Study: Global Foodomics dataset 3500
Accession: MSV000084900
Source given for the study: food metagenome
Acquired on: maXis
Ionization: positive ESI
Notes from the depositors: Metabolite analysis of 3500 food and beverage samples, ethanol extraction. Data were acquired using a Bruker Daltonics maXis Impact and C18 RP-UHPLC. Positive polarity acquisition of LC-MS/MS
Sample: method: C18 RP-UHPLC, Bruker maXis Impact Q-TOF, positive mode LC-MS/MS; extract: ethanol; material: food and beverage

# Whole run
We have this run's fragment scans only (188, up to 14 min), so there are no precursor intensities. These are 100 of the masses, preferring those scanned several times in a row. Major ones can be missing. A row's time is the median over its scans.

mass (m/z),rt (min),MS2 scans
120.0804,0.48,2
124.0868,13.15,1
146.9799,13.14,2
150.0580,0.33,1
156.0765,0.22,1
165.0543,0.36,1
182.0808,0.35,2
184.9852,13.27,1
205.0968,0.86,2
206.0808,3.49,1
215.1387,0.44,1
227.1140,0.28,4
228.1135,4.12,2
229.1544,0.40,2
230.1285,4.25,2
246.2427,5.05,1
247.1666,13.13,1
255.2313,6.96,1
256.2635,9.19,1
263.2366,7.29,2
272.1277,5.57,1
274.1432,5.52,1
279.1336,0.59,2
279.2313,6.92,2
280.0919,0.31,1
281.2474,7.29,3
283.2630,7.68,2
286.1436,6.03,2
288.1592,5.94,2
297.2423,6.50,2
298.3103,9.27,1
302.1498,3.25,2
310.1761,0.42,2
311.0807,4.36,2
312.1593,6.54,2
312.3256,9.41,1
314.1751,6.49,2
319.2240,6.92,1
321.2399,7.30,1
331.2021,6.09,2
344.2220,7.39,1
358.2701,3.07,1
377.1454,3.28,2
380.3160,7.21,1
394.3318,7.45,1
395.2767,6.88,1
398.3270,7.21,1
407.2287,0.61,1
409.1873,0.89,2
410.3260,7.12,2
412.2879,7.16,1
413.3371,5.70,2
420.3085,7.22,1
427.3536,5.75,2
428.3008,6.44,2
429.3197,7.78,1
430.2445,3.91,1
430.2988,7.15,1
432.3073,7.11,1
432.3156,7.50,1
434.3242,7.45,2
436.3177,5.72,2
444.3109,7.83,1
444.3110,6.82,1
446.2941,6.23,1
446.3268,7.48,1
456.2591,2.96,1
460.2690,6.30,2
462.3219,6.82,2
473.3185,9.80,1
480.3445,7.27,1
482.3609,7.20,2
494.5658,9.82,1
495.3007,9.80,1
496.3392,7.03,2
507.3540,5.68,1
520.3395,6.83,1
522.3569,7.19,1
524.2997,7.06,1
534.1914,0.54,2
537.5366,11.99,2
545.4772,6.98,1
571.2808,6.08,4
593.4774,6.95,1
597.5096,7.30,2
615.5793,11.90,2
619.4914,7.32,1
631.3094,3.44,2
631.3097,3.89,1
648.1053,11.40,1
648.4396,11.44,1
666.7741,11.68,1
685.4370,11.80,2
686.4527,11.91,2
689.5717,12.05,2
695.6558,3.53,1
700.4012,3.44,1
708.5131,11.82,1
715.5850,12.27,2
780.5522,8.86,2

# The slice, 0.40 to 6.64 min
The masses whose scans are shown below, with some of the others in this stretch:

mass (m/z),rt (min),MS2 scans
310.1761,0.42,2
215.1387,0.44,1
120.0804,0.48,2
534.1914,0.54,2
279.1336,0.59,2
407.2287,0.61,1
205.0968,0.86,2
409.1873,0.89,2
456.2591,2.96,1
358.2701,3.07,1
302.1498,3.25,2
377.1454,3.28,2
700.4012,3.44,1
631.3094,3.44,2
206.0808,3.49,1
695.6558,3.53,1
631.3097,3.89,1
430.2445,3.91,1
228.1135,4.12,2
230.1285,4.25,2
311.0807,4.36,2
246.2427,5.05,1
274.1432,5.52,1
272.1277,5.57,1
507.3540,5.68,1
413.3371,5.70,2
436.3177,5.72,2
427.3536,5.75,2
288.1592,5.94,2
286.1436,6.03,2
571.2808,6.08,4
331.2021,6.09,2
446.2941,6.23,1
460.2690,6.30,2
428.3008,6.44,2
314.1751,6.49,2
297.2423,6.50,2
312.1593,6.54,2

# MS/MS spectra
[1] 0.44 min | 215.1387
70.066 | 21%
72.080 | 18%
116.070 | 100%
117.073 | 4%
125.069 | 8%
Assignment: [M+H]+ of Valylproline (C10H18N2O3); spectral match. CC(C)C(N)C(=O)N1CCCC1C(=O)O.
Fragment ions: m/z 72.080 C4H10N+ valine immonium; m/z 116.070 C5H10NO2+ (loss of C5H9NO)

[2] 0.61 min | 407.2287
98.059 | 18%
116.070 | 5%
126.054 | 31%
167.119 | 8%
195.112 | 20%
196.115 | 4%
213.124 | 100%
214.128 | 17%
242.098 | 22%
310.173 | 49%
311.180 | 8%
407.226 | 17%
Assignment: Ion C20H31N4O5+, likely [M+H]+ of C20H30N4O5; structure open.
Ranked candidates for C20H30N4O5 [M+H]+: O=C(O)C1CCCN1C(=O)C1CCCN1C(=O)C1CCCN1C(=O)C1CCCN1 (in silico): 0.22; O=C(OC(=O)C1CCCN1C(=O)C1CCCN1)C1CCCN1C(=O)C1CCCN1: 0.04; none of these: 0.74
Fragment ions: m/z 98.059 C5H8NO+; m/z 116.070 C5H10NO2+; m/z 126.054 C6H8NO2+; m/z 195.112 C10H15N2O2+; m/z 213.124 C10H17N2O3+; m/z 310.173 C15H24N3O4+ (loss of C5H7NO); m/z 407.226 precursor

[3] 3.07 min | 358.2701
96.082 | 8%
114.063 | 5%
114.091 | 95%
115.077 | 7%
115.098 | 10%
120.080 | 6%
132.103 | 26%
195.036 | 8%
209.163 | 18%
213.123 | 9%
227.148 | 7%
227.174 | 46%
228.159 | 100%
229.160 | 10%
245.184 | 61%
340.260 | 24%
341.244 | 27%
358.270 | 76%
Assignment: [M+H]+ of C18H35N3O4, probably 6-[6-(6-aminohexanoylamino)hexanoylamino]hexanoic acid, NCCCCCC(=O)NCCCCCC(=O)NCCCCCC(=O)O.
Ranked candidates for C18H35N3O4 [M+H]+: 6-[6-(6-aminohexanoylamino)hexanoylamino]hexanoic acid, NCCCCCC(=O)NCCCCCC(=O)NCCCCCC(=O)O: 0.70; none of these: 0.30
Fragment ions: m/z 114.091 C6H12NO+; m/z 120.080 C8H10N+; m/z 209.163 C12H21N2O+; m/z 213.123 C10H17N2O3+; m/z 227.174 C12H23N2O2+; m/z 228.159 C12H22NO3+; m/z 245.184 C12H25N2O3+; m/z 340.260 C18H34N3O3+ (loss of H2O); m/z 341.244 C18H33N2O4+ (loss of NH3); m/z 358.270 precursor

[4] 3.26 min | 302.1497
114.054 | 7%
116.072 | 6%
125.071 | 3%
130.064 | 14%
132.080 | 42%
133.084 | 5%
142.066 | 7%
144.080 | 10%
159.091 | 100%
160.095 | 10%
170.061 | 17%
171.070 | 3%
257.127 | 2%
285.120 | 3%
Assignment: Formula C16H19N3O3, ion [M+H]+. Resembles trp-pro (NC(Cc1c[nH]c2ccccc12)C(=O)N1CCCC1C(=O)O) but not peak for peak; possibly an isomer. Class: Organic acids and derivatives / Carboxylic acids and derivatives.
Fragment ions: m/z 132.080 C9H10N+; m/z 144.080 C10H10N+; m/z 159.091 C10H11N2+; m/z 170.061 C11H8NO+; m/z 257.127 C15H17N2O2+ (loss of CH3NO)

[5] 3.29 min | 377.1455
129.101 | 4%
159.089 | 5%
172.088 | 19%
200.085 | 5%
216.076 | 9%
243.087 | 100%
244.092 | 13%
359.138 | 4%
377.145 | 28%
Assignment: Level 2: Riboflavin | C17H20N4O6 | [M+H]+ | OC(Cn1c2nc(=O)[nH]c(=O)c-2nc2cc(C)c(C)cc21)C(O)C(O)CO.
Fragment ions: m/z 172.088 C12H12O+•; m/z 216.076 C11H10N3O2+; m/z 243.087 C12H11N4O2+; m/z 377.145 precursor

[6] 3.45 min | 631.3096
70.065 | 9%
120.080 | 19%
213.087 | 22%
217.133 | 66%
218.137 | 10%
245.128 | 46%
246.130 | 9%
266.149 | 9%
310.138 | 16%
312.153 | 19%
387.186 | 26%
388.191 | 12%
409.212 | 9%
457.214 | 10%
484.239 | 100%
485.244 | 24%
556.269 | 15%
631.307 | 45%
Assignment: Ion C30H43N6O9+, likely [M+H]+ of C30H42N6O9; structure open. Likely class: Polypeptides.
Ranked candidates for C30H42N6O9 [M+H]+: CC(C)C(NC(=O)C(CC(=O)O)NC(=O)C1CCCN1C(=O)C1CCCN1C(=O)C(N)Cc1ccccc1)C(=O)NCC(=O)O (in silico): 0.23; none of these: 0.77
Fragment ions: m/z 70.065 C4H8N+; m/z 120.080 C8H10N+; m/z 217.133 C13H17N2O+; m/z 245.128 C14H17N2O2+; m/z 266.149 C13H20N3O3+; m/z 310.138 C14H20N3O5+; m/z 387.186 C16H27N4O7+; m/z 409.212 C24H29N2O4+; m/z 457.214 C19H31N5O8+•; m/z 484.239 C21H34N5O8+; m/z 631.307 precursor

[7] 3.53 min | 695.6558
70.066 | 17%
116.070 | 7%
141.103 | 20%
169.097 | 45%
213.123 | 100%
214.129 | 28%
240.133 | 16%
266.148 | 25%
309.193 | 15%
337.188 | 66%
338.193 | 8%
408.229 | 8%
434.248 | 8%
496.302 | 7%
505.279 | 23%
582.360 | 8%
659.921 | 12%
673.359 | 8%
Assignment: By mass alone: 116.070 C5H10NO2+.

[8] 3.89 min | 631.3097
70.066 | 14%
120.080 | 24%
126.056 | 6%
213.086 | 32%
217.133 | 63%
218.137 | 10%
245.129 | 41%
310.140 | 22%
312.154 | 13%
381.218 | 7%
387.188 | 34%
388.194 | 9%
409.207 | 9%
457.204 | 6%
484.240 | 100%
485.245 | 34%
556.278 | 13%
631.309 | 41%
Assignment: Ion C30H43N6O9+, likely [M+H]+ of C30H42N6O9; structure open. Likely class: Polypeptides.
Ranked candidates for C30H42N6O9 [M+H]+: CC(C)C(NC(=O)C(CC(=O)O)NC(=O)C1CCCN1C(=O)C1CCCN1C(=O)C(N)Cc1ccccc1)C(=O)NCC(=O)O (in silico): 0.23; none of these: 0.77
Fragment ions: m/z 120.080 C8H10N+; m/z 213.086 C9H13N2O4+; m/z 217.133 C13H17N2O+; m/z 245.129 C14H17N2O2+; m/z 312.154 C14H22N3O5+; m/z 381.218 C23H29N2O3+; m/z 409.207 C19H29N4O6+; m/z 631.309 precursor

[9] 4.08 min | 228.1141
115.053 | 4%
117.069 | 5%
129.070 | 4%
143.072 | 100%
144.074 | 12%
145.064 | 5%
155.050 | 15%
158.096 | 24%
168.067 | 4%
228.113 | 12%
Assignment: Ion C13H14N3O+, likely [M+H]+ of C13H13N3O; structure open. Likely class: Carboxylic acids and derivatives.
Ranked candidates for C13H13N3O [M+H]+: CN1C(=CC=Cc2ccccc2)C(=O)N=C1N (in silico): 0.11; none of these: 0.89
Fragment ions: m/z 117.069 C9H9+; m/z 129.070 C10H9+ (loss of C3H5N3O); m/z 143.072 C10H9N+•; m/z 145.064 C10H9O+ (loss of C3H5N3); m/z 158.096 C11H12N+ (loss of C2H2N2O); m/z 228.113 precursor

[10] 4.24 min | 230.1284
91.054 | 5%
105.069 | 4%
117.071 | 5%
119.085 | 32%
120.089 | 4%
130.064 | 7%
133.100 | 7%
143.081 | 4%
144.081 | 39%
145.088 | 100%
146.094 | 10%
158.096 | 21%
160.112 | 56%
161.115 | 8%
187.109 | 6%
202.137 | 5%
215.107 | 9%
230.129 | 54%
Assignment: Ion C13H16N3O+, likely [M+H]+ of C13H15N3O; structure open.
Ranked candidates for C13H15N3O [M+H]+: Cc1cc(C)c(C=C2N=C(N)NC2=O)c(C)c1: 0.12; none of these: 0.88
Fragment ions: m/z 91.054 C7H7+; m/z 119.085 C9H11+; m/z 130.064 C9H8N+; m/z 133.100 C10H13+ (loss of C3H3N3O); m/z 144.081 C10H10N+ (loss of C3H6N2O); m/z 145.088 C10H11N+•; m/z 158.096 C11H12N+ (loss of C2H4N2O); m/z 160.112 C11H14N+ (loss of C2H2N2O); m/z 230.129 precursor

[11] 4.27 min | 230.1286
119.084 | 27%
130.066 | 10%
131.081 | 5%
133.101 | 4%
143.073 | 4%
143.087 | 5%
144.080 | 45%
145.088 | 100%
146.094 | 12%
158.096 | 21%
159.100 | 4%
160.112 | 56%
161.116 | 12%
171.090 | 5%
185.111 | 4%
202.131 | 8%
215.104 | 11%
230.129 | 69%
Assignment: Ion C13H16N3O+, likely [M+H]+ of C13H15N3O; structure open.
Ranked candidates for C13H15N3O [M+H]+: Cc1cc(C)c(C=C2N=C(N)NC2=O)c(C)c1: 0.12; none of these: 0.88
Fragment ions: m/z 119.084 C9H11+; m/z 144.080 C10H10N+ (loss of C3H6N2O); m/z 145.088 C10H11N+•; m/z 158.096 C11H12N+ (loss of C2H4N2O); m/z 160.112 C11H14N+ (loss of C2H2N2O); m/z 171.090 C11H11N2+ (loss of C2H5NO); m/z 215.104 C12H13N3O+•; m/z 230.129 precursor

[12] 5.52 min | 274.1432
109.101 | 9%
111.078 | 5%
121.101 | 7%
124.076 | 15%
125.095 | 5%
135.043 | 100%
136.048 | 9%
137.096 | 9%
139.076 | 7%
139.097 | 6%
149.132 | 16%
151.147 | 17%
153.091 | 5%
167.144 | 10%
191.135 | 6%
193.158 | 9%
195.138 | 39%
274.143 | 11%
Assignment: [M+H]+ of C16H19NO3; probably Piperlonguminine, CC(C)CNC(=O)C=CC=Cc1ccc2c(c1)OCO2 or a near isomer. Likely class: Benzodioxoles. A better scan would help confirm this.
Ranked candidates for C16H19NO3 [M+H]+: Piperlonguminine, CC(C)CNC(=O)C=CC=Cc1ccc2c(c1)OCO2: 0.47; 5-(1,3-benzodioxol-5-yl)-N-butan-2-ylpenta-2,4-dienamide, CCC(C)NC(=O)C=CC=Cc1ccc2c(c1)OCO2: 0.04; none of these: 0.49
Fragment ions: m/z 109.101 C8H13+; m/z 121.101 C9H13+; m/z 124.076 C7H10NO+; m/z 125.095 C8H13O+; m/z 135.043 C8H7O2+; m/z 137.096 C9H13O+; m/z 139.076 C8H11O2+; m/z 149.132 C11H17+; m/z 153.091 C9H13O2+; m/z 274.143 precursor

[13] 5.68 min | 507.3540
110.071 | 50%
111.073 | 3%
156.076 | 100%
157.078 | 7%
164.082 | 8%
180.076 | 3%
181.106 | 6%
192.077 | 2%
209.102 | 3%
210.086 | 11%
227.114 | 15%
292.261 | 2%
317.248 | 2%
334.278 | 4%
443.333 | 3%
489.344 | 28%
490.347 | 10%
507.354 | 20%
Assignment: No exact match. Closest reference: *NC(Cc1ncc[nH]1)C(=O)O with * = one 18:1 acyl chain ([M+H]+ 420.3221), shifted by +87.0320 (+C3H5NO2). Formula C27H46N4O5, [M+H]+. The scaffold is a hypothesis.
Fragment ions: m/z 110.071 C5H8N3+; m/z 156.076 C6H10N3O2+; m/z 180.076 C8H10N3O2+; m/z 489.344 C27H45N4O4+ (loss of H2O); m/z 507.354 precursor

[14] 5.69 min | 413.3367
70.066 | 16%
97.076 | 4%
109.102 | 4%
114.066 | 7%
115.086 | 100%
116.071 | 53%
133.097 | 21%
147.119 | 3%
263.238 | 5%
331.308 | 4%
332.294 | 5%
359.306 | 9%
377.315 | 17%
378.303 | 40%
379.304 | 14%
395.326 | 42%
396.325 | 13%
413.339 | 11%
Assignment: Ion C23H45N2O4+, likely [M+H]+ of C23H44N2O4; structure open. Likely class: Carboxylic acids and derivatives.
Fragment ions: m/z 97.076 C5H9N2+; m/z 115.086 C5H11N2O+; m/z 116.071 C5H10NO2+; m/z 133.097 C5H13N2O2+; m/z 331.308 C22H39N2+; m/z 332.294 C22H38NO+; m/z 359.306 C23H39N2O+ (loss of 3 H2O); m/z 377.315 C23H41N2O2+ (loss of 2 H2O); m/z 395.326 C23H43N2O3+ (loss of H2O); m/z 413.339 precursor

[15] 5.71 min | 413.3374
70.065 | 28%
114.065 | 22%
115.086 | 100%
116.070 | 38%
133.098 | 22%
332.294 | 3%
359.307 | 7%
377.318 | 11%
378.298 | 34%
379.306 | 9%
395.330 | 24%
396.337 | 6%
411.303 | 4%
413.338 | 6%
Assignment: Ion C23H45N2O4+, likely [M+H]+ of C23H44N2O4; structure open. Likely class: Carboxylic acids and derivatives.
Fragment ions: m/z 70.065 C4H8N+; m/z 115.086 C5H11N2O+; m/z 116.070 C5H10NO2+; m/z 378.298 C23H40NO3+ (loss of H2O + NH3); m/z 413.338 precursor

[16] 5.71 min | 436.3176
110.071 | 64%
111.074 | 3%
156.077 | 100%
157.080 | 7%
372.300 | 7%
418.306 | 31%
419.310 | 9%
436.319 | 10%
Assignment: Ion C24H42N3O4+, likely [M+H]+ of C24H41N3O4; structure open. Likely class: Carboxylic acids and derivatives.
Fragment ions: m/z 110.071 C5H8N3+; m/z 156.077 C6H10N3O2+; m/z 372.300 C23H38N3O+ (loss of CH2O2 + H2O); m/z 418.306 C24H40N3O3+ (loss of H2O); m/z 436.319 precursor

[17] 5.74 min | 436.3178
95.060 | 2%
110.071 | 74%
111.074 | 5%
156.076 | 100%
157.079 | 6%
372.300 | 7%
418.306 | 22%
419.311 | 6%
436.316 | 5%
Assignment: Ion C24H42N3O4+, likely [M+H]+ of C24H41N3O4; structure open. Likely class: Carboxylic acids and derivatives.
Fragment ions: m/z 110.071 C5H8N3+; m/z 156.076 C6H10N3O2+; m/z 372.300 C23H38N3O+ (loss of CH2O2 + H2O); m/z 418.306 C24H40N3O3+ (loss of H2O); m/z 436.316 precursor

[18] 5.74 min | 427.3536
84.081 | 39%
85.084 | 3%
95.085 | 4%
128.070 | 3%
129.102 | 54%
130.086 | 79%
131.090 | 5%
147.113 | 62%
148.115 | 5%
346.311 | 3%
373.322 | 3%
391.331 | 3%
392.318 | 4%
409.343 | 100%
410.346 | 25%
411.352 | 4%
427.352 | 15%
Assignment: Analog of 3-hydroxytetradecanoyl lysine (CCCCCCCCCCCC(O)CC(=O)NC(CCCCN)C(=O)O); mass difference +54.0470, +C4H6. Formula C24H46N2O4, [M+H]+. The formula is firmer than the structure.
Fragment ions: m/z 84.081 C5H10N+; m/z 95.085 C7H11+; m/z 128.070 C6H10NO2+; m/z 129.102 C6H13N2O+; m/z 130.086 C6H12NO2+; m/z 147.113 C6H15N2O2+; m/z 346.311 C23H40NO+; m/z 373.322 C24H41N2O+ (loss of 3 H2O); m/z 391.331 C24H43N2O2+ (loss of 2 H2O); m/z 409.343 C24H45N2O3+ (loss of H2O); m/z 427.352 precursor

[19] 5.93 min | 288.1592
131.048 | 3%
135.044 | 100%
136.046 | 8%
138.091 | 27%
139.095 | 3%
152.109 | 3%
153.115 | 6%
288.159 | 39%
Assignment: C17H21NO3, seen as [M+H]+. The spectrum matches Piperanine, C(=CCCc1ccc2c(c1)OCO2)C(=O)N1CCCCC1 (MSI level 2). Compound class: Benzodioxoles.
Fragment ions: m/z 131.048 C9H7O+; m/z 135.044 C8H7O2+ methylenedioxybenzyl or methoxybenzoyl; m/z 138.091 C8H12NO+; m/z 288.159 precursor

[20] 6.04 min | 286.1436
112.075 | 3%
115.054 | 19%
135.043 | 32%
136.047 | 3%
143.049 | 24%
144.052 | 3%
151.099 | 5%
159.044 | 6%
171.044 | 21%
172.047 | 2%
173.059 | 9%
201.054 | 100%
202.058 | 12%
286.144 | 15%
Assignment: Level 2: Piperine | C17H19NO3 | [M+H]+ | O=C(C=CC=Cc1ccc2c(c1)OCO2)N1CCCCC1. (Alkaloids and derivatives).
Fragment ions: m/z 112.075 C6H10NO+; m/z 115.054 C9H7+; m/z 135.043 C8H7O2+; m/z 143.049 C10H7O+; m/z 159.044 C10H7O2+; m/z 171.044 C11H7O2+; m/z 173.059 C11H9O2+; m/z 201.054 C12H9O3+ (loss of C5H11N); m/z 286.144 precursor

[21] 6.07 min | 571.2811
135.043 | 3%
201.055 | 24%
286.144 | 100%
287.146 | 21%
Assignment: Appears at about the same time as scan 20, and together they fit one molecule, C17H19NO3, as [M+H]+ there and [2M+H]+ here. So this ion is probably C34H39N2O6+.
Fragment ions: m/z 286.144 C17H20NO3+

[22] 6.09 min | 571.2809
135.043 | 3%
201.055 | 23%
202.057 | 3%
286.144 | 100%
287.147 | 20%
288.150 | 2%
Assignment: Elutes with scan 20, and together they fit one molecule, C17H19NO3, as [M+H]+ there and [2M+H]+ here. That would make the ion C34H39N2O6+.
Fragment ions: m/z 201.055 C12H9O3+; m/z 286.144 C17H20NO3+

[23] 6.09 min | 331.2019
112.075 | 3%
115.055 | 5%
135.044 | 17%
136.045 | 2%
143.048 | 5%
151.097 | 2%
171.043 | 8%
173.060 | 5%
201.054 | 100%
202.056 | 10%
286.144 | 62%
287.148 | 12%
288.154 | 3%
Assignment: Ion C19H27N2O3+, likely [M+H]+ of C19H26N2O3; structure open.
Fragment ions: m/z 115.055 C9H7+; m/z 135.044 C8H7O2+; m/z 143.048 C10H7O+; m/z 171.043 C11H7O2+; m/z 173.060 C11H9O2+; m/z 201.054 C12H9O3+; m/z 286.144 C17H20NO3+ (loss of C2H7N)

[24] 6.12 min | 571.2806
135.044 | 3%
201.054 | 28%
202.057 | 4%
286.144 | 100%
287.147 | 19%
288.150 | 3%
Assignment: Appears at about the same time as scan 20, and the two masses fit one molecule, C17H19NO3, as [M+H]+ there and [2M+H]+ here. That would make the ion C34H39N2O6+.
Fragment ions: m/z 201.054 C12H9O3+; m/z 286.144 C17H20NO3+

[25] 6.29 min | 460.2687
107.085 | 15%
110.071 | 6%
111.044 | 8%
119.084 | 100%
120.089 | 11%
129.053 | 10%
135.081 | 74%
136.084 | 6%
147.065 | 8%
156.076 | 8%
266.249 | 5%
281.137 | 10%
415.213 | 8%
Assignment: By mass alone: 156.076 C6H10N3O2+, 135.081 C9H11O+, 119.084 C9H11+, 111.044 C6H7O2+, 107.085 C8H11+. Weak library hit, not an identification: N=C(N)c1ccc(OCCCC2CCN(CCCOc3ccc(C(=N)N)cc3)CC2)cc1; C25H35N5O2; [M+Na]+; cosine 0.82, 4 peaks.

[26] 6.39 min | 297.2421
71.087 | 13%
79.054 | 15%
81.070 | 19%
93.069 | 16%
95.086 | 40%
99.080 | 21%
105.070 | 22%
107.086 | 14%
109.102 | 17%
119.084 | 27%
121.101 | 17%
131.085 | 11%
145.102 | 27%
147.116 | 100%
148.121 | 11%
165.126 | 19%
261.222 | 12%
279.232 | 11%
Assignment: The ion is C18H33O3+.
Fragment ions: m/z 79.054 C6H7+; m/z 81.070 C6H9+; m/z 93.069 C7H9+; m/z 95.086 C7H11+; m/z 99.080 C6H11O+; m/z 105.070 C8H9+; m/z 107.086 C8H11+; m/z 121.101 C9H13+; m/z 131.085 C10H11+; m/z 145.102 C11H13+; m/z 147.116 C11H15+; m/z 165.126 C11H17O+; m/z 279.232 C18H31O2+ (loss of H2O)

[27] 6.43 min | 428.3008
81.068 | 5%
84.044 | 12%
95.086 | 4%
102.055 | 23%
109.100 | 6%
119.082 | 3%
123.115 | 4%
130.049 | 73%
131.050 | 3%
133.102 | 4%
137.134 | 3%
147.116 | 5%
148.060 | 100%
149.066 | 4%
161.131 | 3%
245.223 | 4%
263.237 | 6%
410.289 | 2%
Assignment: Ion C23H42NO6+, likely [M+H]+ of C23H41NO6; structure open. Likely class: Carboxylic acids and derivatives.
Fragment ions: m/z 84.044 C4H6NO+; m/z 95.086 C7H11+; m/z 102.055 C4H8NO2+; m/z 109.100 C8H13+; m/z 130.049 C5H8NO3+; m/z 147.116 C11H15+; m/z 148.060 C5H10NO4+; m/z 263.237 C18H31O+

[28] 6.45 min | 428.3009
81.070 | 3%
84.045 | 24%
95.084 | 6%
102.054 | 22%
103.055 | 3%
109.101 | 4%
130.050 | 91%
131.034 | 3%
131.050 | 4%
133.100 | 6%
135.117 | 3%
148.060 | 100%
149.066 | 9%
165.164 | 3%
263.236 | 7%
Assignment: Ion C23H42NO6+, likely [M+H]+ of C23H41NO6; structure open. Likely class: Carboxylic acids and derivatives.
Fragment ions: m/z 84.045 C4H6NO+; m/z 102.054 C4H8NO2+; m/z 130.050 C5H8NO3+; m/z 133.100 C10H13+; m/z 148.060 C5H10NO4+; m/z 263.236 C18H31O+

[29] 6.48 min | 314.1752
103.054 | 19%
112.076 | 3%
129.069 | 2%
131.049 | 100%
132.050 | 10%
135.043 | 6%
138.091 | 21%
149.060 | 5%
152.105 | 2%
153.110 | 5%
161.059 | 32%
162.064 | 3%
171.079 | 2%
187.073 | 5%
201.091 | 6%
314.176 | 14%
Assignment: The ion is C19H24NO3+. Likely class: Benzodioxoles.
Fragment ions: m/z 103.054 C8H7+; m/z 131.049 C9H7O+; m/z 138.091 C8H12NO+; m/z 149.060 C9H9O2+; m/z 161.059 C10H9O2+; m/z 201.091 C13H13O2+; m/z 314.176 precursor

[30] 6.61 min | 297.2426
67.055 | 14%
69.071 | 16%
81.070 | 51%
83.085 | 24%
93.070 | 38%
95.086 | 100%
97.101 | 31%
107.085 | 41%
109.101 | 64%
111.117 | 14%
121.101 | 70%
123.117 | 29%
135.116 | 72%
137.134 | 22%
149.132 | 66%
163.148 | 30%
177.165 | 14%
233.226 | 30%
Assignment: The ion is C18H33O3+.
Fragment ions: m/z 81.070 C6H9+; m/z 83.085 C6H11+; m/z 93.070 C7H9+; m/z 95.086 C7H11+; m/z 97.101 C7H13+; m/z 107.085 C8H11+; m/z 109.101 C8H13+; m/z 111.117 C8H15+; m/z 121.101 C9H13+; m/z 123.117 C9H15+; m/z 135.116 C10H15+; m/z 149.132 C11H17+; m/z 163.148 C12H19+; m/z 233.226 C17H29+ (loss of CH2O2 + H2O)

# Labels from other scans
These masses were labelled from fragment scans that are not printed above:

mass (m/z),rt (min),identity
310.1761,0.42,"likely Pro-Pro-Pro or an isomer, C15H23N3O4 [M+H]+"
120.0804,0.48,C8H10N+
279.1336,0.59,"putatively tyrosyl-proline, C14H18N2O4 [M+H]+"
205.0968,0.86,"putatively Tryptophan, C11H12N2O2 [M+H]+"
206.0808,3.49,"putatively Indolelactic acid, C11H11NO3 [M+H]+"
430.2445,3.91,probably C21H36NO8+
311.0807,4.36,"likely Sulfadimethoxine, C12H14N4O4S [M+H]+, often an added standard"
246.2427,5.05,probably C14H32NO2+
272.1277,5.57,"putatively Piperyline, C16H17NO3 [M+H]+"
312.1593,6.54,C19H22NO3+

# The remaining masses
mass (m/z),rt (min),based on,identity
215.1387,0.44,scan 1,"putatively Valylproline, C10H18N2O3 [M+H]+"
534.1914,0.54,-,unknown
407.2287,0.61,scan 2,probably C20H30N4O5 [M+H]+
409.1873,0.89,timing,probably [2M+H]+ of the molecule that gives 205.0968 (putatively Tryptophan)
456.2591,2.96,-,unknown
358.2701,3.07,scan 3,"likely 6-[6-(6-aminohexanoylamino)hexanoylamino]hexanoic acid, C18H35N3O4 [M+H]+, usually a lab contaminant"
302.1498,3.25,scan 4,"tentatively trp-pro or an isomer, C16H19N3O3 [M+H]+"
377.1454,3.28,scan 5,"putatively Riboflavin, C17H20N4O6 [M+H]+"
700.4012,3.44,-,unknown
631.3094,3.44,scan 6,probably C30H42N6O9 [M+H]+
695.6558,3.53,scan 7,unknown
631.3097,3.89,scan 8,probably C30H42N6O9 [M+H]+
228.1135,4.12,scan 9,probably C13H13N3O [M+H]+
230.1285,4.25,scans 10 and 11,probably C13H15N3O [M+H]+
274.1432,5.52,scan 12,"likely Piperlonguminine or an isomer, C16H19NO3 [M+H]+"
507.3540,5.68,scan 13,probably C27H46N4O5 [M+H]+
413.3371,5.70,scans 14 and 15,probably C23H44N2O4 [M+H]+
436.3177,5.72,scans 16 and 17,probably C24H41N3O4 [M+H]+
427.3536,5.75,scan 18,probably C24H46N2O4 [M+H]+
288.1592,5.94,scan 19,"putatively Piperanine, C17H21NO3 [M+H]+"
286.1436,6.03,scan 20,"putatively Piperine, C17H19NO3 [M+H]+"
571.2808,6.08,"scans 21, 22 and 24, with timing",probably [2M+H]+ of the molecule that gives 286.1436 (putatively Piperine)
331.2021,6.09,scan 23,probably C19H26N2O3 [M+H]+
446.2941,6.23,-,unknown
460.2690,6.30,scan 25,unknown
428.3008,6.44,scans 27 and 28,probably C23H41NO6 [M+H]+
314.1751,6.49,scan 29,C19H24NO3+
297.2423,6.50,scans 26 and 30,C18H33O3+

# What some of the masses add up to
- At 0.86 min, 2 masses probably come from one molecule, putatively Tryptophan (C11H12N2O2): 205.0968 [M+H]+ and 409.1873 [2M+H]+.
- At 6.03 min, 2 masses probably come from one molecule, putatively Piperine (C17H19NO3): 286.1436 [M+H]+ and 571.2808 [2M+H]+.